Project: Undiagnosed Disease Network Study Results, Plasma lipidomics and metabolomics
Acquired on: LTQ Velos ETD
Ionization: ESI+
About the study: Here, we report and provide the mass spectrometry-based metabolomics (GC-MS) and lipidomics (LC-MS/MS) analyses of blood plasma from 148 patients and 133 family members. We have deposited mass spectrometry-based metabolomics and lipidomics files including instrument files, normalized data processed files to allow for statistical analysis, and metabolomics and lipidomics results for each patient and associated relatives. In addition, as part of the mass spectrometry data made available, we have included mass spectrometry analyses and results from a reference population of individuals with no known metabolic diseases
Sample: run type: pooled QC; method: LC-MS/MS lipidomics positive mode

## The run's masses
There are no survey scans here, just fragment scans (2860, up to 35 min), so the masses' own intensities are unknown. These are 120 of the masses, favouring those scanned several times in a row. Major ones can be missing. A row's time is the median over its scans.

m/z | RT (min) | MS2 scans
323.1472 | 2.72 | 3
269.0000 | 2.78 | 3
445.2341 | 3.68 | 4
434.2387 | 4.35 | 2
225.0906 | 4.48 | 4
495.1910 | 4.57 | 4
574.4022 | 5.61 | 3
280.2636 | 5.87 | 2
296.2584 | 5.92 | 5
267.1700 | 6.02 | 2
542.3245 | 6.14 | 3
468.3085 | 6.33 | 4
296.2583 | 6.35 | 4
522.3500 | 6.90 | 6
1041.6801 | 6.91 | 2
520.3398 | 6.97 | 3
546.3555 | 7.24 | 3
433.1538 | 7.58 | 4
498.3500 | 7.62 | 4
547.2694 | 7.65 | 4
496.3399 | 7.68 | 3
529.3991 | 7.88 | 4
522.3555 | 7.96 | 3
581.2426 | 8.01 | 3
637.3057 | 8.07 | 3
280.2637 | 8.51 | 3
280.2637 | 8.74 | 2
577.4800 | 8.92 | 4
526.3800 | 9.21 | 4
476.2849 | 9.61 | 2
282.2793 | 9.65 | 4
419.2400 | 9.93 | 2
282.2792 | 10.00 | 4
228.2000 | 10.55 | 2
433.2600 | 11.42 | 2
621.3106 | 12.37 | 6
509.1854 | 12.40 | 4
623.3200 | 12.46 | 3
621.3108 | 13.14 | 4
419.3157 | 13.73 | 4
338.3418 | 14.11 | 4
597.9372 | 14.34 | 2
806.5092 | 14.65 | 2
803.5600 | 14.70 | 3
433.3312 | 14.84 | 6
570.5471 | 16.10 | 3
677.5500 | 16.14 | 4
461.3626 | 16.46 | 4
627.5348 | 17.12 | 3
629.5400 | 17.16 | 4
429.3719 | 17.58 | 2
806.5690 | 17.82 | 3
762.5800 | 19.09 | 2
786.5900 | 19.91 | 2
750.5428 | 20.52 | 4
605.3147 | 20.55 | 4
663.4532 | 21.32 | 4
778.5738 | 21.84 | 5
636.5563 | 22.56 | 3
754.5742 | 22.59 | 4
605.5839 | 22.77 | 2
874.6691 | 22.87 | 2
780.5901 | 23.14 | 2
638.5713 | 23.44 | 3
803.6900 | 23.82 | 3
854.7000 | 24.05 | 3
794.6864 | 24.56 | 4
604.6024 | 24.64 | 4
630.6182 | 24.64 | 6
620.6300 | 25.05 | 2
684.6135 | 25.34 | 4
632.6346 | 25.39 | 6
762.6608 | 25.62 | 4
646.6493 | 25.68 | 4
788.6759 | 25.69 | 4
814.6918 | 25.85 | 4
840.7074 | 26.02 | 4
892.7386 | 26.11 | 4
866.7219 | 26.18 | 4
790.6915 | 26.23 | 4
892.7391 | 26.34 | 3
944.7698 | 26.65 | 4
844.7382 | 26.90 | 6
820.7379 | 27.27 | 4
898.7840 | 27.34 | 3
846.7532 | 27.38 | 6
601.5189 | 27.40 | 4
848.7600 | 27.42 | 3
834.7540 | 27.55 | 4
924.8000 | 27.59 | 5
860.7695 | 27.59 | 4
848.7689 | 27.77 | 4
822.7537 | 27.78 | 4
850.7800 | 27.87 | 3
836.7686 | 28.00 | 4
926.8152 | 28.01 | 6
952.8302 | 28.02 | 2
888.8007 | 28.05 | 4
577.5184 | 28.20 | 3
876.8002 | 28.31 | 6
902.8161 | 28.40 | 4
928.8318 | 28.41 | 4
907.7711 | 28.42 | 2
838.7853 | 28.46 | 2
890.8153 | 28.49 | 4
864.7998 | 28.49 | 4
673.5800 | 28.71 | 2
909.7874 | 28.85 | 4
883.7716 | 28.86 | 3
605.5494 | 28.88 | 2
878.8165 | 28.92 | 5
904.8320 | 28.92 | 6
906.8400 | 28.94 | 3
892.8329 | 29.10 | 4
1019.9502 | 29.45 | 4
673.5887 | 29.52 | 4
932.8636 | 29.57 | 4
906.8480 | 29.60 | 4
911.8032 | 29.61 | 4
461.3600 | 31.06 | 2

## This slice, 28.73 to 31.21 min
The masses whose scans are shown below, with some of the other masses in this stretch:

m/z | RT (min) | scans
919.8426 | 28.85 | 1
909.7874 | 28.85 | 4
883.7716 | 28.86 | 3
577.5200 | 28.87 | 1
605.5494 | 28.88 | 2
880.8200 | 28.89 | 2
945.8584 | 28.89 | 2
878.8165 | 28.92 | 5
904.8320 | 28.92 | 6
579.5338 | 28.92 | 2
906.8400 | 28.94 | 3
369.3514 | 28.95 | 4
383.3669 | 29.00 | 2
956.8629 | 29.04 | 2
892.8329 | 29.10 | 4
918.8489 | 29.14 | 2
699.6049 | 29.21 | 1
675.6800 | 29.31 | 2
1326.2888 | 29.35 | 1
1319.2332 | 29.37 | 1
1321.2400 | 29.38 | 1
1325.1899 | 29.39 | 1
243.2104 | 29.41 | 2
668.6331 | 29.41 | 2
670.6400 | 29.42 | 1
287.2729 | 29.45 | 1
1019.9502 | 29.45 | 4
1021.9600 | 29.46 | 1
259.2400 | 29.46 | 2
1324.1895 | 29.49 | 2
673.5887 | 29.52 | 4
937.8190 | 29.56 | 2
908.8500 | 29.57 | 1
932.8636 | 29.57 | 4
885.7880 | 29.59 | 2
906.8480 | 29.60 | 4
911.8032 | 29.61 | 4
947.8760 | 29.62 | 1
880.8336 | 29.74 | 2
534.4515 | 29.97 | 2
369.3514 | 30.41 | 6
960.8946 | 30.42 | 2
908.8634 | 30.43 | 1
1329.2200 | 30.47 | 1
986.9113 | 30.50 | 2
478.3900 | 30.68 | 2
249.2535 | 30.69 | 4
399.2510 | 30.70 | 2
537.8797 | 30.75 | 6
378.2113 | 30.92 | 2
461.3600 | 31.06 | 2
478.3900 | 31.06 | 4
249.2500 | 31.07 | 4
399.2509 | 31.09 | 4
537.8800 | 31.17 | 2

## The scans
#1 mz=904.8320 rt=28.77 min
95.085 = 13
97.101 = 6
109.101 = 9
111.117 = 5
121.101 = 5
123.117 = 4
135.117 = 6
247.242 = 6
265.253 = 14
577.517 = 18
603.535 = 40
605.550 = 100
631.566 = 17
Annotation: Level 3: TG 54:2 | C57H106O6 | [M+NH4]+.
Peak formulas, by exact mass:
95.085 = C7H11+
97.101 = C7H13+
109.101 = C8H13+
111.117 = C8H15+
121.101 = C9H13+
123.117 = C9H15+
135.117 = C10H15+
247.242 = C18H31+
265.253 = C18H33O+
577.517 = C37H69O4+
603.535 = C39H71O4+
605.550 = C39H73O4+
631.566 = C41H75O4+

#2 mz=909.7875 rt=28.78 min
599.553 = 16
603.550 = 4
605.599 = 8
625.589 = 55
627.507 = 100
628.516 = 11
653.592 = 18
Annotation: Comes out with scan 1, and the two masses fit one molecule, C57H106O6, as [M+NH4]+ there and [M+Na]+ here. So this ion is probably C57H106NaO6+.

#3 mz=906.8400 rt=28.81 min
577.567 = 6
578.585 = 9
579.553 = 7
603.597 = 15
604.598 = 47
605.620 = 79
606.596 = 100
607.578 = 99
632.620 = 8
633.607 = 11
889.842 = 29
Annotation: Best ion formula, uncertain: C57H110NO6+. The selected precursor is its M+2 isotope peak.

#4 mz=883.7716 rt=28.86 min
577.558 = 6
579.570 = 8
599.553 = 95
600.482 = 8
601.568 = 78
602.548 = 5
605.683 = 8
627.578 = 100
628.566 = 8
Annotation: Ion formula C55H104NaO6+; adduct and structure open. A better scan would help confirm this.

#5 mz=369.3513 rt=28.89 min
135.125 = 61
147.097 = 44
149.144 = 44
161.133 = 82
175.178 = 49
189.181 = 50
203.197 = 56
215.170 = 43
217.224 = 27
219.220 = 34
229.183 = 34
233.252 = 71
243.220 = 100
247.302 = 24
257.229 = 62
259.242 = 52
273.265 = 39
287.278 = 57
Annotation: Ion formula C27H45+; adduct and structure open. A better scan would help confirm this. Much of the strong signal is not assigned to this ion.

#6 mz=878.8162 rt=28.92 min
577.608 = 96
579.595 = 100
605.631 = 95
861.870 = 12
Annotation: Ion formula C55H108NO6+; adduct and structure open. A better scan would help confirm this.

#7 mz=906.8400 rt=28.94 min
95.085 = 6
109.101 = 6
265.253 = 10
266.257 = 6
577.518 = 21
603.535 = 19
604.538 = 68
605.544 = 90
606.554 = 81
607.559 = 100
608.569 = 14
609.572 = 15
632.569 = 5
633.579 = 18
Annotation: Ion formula C57H110NO6+; adduct and structure open. The selected precursor is its M+2 isotope peak.

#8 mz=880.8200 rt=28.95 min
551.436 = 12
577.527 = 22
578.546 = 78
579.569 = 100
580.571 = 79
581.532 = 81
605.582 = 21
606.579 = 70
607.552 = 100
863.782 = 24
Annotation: Best ion formula, uncertain: C55H108NO6+. The selected precursor is its M+2 isotope peak.

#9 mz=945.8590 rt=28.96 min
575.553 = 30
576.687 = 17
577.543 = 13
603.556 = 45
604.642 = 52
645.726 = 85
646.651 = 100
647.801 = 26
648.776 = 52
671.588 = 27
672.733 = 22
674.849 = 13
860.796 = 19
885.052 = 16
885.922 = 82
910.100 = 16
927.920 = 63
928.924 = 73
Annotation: Best ion formula, uncertain: C59H113N2O6+. This ion alone may not settle the call.

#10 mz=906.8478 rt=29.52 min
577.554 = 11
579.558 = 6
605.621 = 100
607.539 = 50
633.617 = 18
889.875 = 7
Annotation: Likely formula C57H108O6 ([M+NH4]+, ion C57H112NO6+). (p = 0.92). Likely class: Glycerolipids.
Peak formulas, by exact mass:
577.554 = C38H73O3+
605.621 = C41H81O2+
633.617 = C42H81O3+

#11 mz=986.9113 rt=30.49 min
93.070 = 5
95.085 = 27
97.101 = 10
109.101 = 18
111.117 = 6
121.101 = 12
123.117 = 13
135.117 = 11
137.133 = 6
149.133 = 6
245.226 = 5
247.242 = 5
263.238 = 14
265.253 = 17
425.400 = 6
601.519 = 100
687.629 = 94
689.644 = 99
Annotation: [M+NH4]+ of TG 60:3, C63H116O6 (rule-based lipid annotation).
Peak formulas, by exact mass:
93.070 = C7H9+
95.085 = C7H11+
97.101 = C7H13+
109.101 = C8H13+
111.117 = C8H15+
121.101 = C9H13+
123.117 = C9H15+
135.117 = C10H15+
137.133 = C10H17+
149.133 = C11H17+
245.226 = C18H29+
247.242 = C18H31+
263.238 = C18H31O+
265.253 = C18H33O+
425.400 = C27H53O3+
601.519 = C39H69O4+
687.629 = C45H83O4+
689.644 = C45H85O4+

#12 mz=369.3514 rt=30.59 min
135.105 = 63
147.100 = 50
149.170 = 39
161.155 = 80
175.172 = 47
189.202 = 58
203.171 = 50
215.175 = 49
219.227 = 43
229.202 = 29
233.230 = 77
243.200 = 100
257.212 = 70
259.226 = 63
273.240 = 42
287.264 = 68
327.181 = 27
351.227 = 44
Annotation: Best ion formula, uncertain: C27H45+. A better scan would help confirm this. Much of the strong signal is not assigned to this ion.

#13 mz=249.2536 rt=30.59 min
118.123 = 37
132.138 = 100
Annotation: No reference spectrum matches. Formula: undetermined. By mass alone: 132.138 C7H18NO+, 118.123 C6H16NO+.

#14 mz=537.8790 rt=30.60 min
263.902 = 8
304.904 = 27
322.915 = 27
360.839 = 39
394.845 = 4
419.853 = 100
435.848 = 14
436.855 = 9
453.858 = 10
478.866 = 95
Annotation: Likely inorganic or metal-containing ion. (p = 0.80)

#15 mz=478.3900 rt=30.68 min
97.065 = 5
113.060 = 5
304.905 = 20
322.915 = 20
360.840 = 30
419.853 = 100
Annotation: Best ion formula, uncertain: C29H52NO4+. A better scan would help confirm this. Much of the strong signal is not assigned to this ion.

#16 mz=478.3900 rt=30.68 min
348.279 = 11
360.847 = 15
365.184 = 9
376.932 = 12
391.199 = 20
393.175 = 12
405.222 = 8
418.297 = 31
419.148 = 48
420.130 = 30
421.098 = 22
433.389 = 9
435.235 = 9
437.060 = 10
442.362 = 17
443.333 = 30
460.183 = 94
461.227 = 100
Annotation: Best ion formula, uncertain: C29H52NO4+. A better scan would help confirm this.

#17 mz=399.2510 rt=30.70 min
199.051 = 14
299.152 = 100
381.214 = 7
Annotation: Ion formula C18H40O7P+; adduct and structure open. A better scan would help confirm this. Much of the strong signal is not assigned to this ion.

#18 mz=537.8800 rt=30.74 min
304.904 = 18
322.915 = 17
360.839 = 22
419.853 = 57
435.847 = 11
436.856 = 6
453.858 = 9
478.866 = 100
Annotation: Likely inorganic or metal-containing ion. (p = 0.80)

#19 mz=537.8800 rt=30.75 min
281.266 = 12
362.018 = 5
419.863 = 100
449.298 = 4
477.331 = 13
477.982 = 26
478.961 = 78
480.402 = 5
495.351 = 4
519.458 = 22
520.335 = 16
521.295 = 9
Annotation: Likely inorganic or metal-containing ion. A better scan would help confirm this. (p = 0.78)

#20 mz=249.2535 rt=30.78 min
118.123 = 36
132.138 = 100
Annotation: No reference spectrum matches. Formula: undetermined. By mass alone: 132.138 C7H18NO+, 118.123 C6H16NO+.

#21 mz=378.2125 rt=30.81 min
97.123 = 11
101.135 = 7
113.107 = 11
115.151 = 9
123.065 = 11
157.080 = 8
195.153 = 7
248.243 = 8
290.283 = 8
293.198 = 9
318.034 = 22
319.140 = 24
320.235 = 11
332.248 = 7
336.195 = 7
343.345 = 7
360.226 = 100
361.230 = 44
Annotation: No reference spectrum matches. Formula: undetermined. Losses from the precursor: C3H9N to 319.140. By mass alone: 113.107 C6H13N2+.

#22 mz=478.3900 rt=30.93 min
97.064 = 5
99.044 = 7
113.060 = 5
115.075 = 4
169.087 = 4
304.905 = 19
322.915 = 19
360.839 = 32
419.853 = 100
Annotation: Best ion formula, uncertain: C29H52NO4+. A better scan would help confirm this. Much of the strong signal is not assigned to this ion.

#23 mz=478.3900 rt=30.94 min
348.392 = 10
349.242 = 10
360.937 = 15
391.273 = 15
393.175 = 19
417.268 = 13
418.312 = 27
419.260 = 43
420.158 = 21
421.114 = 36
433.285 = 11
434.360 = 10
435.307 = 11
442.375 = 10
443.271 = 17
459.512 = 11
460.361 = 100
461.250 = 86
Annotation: Best ion formula, uncertain: C29H52NO4+. A better scan would help confirm this.

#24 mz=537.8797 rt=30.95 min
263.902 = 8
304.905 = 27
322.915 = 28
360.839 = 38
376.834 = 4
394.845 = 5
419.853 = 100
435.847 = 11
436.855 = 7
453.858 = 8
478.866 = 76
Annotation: Likely inorganic or metal-containing ion. (p = 0.80)

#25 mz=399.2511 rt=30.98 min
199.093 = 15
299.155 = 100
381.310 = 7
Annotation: Ion formula C18H40O7P+; adduct and structure open. A better scan would help confirm this. Much of the strong signal is not assigned to this ion.

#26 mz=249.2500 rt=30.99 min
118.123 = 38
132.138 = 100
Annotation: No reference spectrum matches. Formula: undetermined.

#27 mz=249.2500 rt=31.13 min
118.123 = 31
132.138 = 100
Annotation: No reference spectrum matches. Formula: undetermined.

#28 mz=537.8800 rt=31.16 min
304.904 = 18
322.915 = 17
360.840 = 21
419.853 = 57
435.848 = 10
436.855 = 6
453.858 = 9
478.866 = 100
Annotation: Likely inorganic or metal-containing ion. (p = 0.80)

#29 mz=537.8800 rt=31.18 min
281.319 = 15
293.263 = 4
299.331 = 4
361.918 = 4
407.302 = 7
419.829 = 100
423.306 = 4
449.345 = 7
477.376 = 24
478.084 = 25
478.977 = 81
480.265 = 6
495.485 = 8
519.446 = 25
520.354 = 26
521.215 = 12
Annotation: Likely inorganic or metal-containing ion. A better scan would help confirm this. (p = 0.78)

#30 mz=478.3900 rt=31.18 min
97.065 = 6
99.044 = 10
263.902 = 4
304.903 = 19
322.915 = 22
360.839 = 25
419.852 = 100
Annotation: Best ion formula, uncertain: C29H52NO4+. A better scan would help confirm this. Much of the strong signal is not assigned to this ion.

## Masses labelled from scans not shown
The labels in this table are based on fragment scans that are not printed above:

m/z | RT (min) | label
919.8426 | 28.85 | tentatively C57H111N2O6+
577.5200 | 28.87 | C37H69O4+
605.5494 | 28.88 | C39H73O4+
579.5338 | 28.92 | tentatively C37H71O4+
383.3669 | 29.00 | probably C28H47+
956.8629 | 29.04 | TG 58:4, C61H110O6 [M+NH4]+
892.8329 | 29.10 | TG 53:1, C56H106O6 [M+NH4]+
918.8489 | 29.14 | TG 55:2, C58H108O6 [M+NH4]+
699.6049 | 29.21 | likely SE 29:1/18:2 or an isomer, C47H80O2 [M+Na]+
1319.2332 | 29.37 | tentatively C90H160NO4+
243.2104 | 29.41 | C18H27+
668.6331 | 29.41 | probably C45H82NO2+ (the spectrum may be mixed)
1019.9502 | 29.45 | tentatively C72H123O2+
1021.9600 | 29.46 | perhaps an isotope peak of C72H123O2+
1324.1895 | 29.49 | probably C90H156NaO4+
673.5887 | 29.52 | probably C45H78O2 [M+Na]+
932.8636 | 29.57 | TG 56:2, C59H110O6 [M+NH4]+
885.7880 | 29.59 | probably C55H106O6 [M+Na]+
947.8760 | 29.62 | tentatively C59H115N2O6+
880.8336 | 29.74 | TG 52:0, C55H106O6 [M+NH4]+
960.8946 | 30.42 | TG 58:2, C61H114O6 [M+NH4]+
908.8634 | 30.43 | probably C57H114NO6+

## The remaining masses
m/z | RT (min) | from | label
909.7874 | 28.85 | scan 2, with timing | probably [M+Na]+ of the molecule that gives 904.8320 (TG 54:2)
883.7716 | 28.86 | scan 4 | probably C55H104NaO6+
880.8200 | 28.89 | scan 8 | perhaps an isotope peak of C55H108NO6+
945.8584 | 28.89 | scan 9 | tentatively C59H113N2O6+
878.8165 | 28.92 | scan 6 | probably C55H108NO6+
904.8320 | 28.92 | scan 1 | TG 54:2, C57H106O6 [M+NH4]+
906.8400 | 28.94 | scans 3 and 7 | perhaps an isotope peak of C57H110NO6+
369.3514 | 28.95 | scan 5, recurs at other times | probably C27H45+ (the spectrum may be mixed) (perhaps background, or a peak's tail)
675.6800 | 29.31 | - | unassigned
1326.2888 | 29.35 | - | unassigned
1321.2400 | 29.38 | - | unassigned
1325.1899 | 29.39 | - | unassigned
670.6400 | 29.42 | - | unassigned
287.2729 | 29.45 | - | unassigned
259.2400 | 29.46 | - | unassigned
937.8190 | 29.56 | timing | probably [M+Na]+ of the molecule that gives 932.8636 (TG 56:2)
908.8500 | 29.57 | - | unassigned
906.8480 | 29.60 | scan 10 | probably C57H108O6 [M+NH4]+
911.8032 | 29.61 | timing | probably [M+Na]+ of the molecule that gives 906.8480 (C57H108O6)
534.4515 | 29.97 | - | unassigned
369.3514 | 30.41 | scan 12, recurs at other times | tentatively C27H45+ (the spectrum may be mixed) (perhaps background, or a peak's tail)
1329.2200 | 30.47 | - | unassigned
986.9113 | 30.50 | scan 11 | TG 60:3, C63H116O6 [M+NH4]+
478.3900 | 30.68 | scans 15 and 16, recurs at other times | tentatively C29H52NO4+ (the spectrum may be mixed) (perhaps background, or a peak's tail)
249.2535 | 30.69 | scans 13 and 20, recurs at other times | unassigned (perhaps background, or a peak's tail)
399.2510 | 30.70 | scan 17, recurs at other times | probably C18H40O7P+ (the spectrum may be mixed) (perhaps background, or a peak's tail)
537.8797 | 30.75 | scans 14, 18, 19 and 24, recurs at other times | probably an inorganic or metal-containing ion (perhaps background, or a peak's tail)
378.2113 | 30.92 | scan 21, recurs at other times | unassigned (perhaps background, or a peak's tail)
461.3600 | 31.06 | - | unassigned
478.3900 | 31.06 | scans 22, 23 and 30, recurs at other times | tentatively C29H52NO4+ (the spectrum may be mixed) (perhaps background, or a peak's tail)
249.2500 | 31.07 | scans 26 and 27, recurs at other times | unassigned (perhaps background, or a peak's tail)
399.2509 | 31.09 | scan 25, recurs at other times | probably C18H40O7P+ (the spectrum may be mixed) (perhaps background, or a peak's tail)
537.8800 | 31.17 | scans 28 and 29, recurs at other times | probably an inorganic or metal-containing ion (perhaps background, or a peak's tail)

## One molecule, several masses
- At 28.92 min, 2 masses probably come from one molecule, TG 54:2 (C57H106O6): 904.8320 [M+NH4]+ and 909.7874 [M+Na]+.
- At 29.57 min, 2 masses probably come from one molecule, TG 56:2 (C59H110O6): 932.8636 [M+NH4]+ and 937.8190 [M+Na]+.
- At 29.60 min, 2 masses probably come from one molecule, C57H108O6: 906.8480 [M+NH4]+ and 911.8032 [M+Na]+.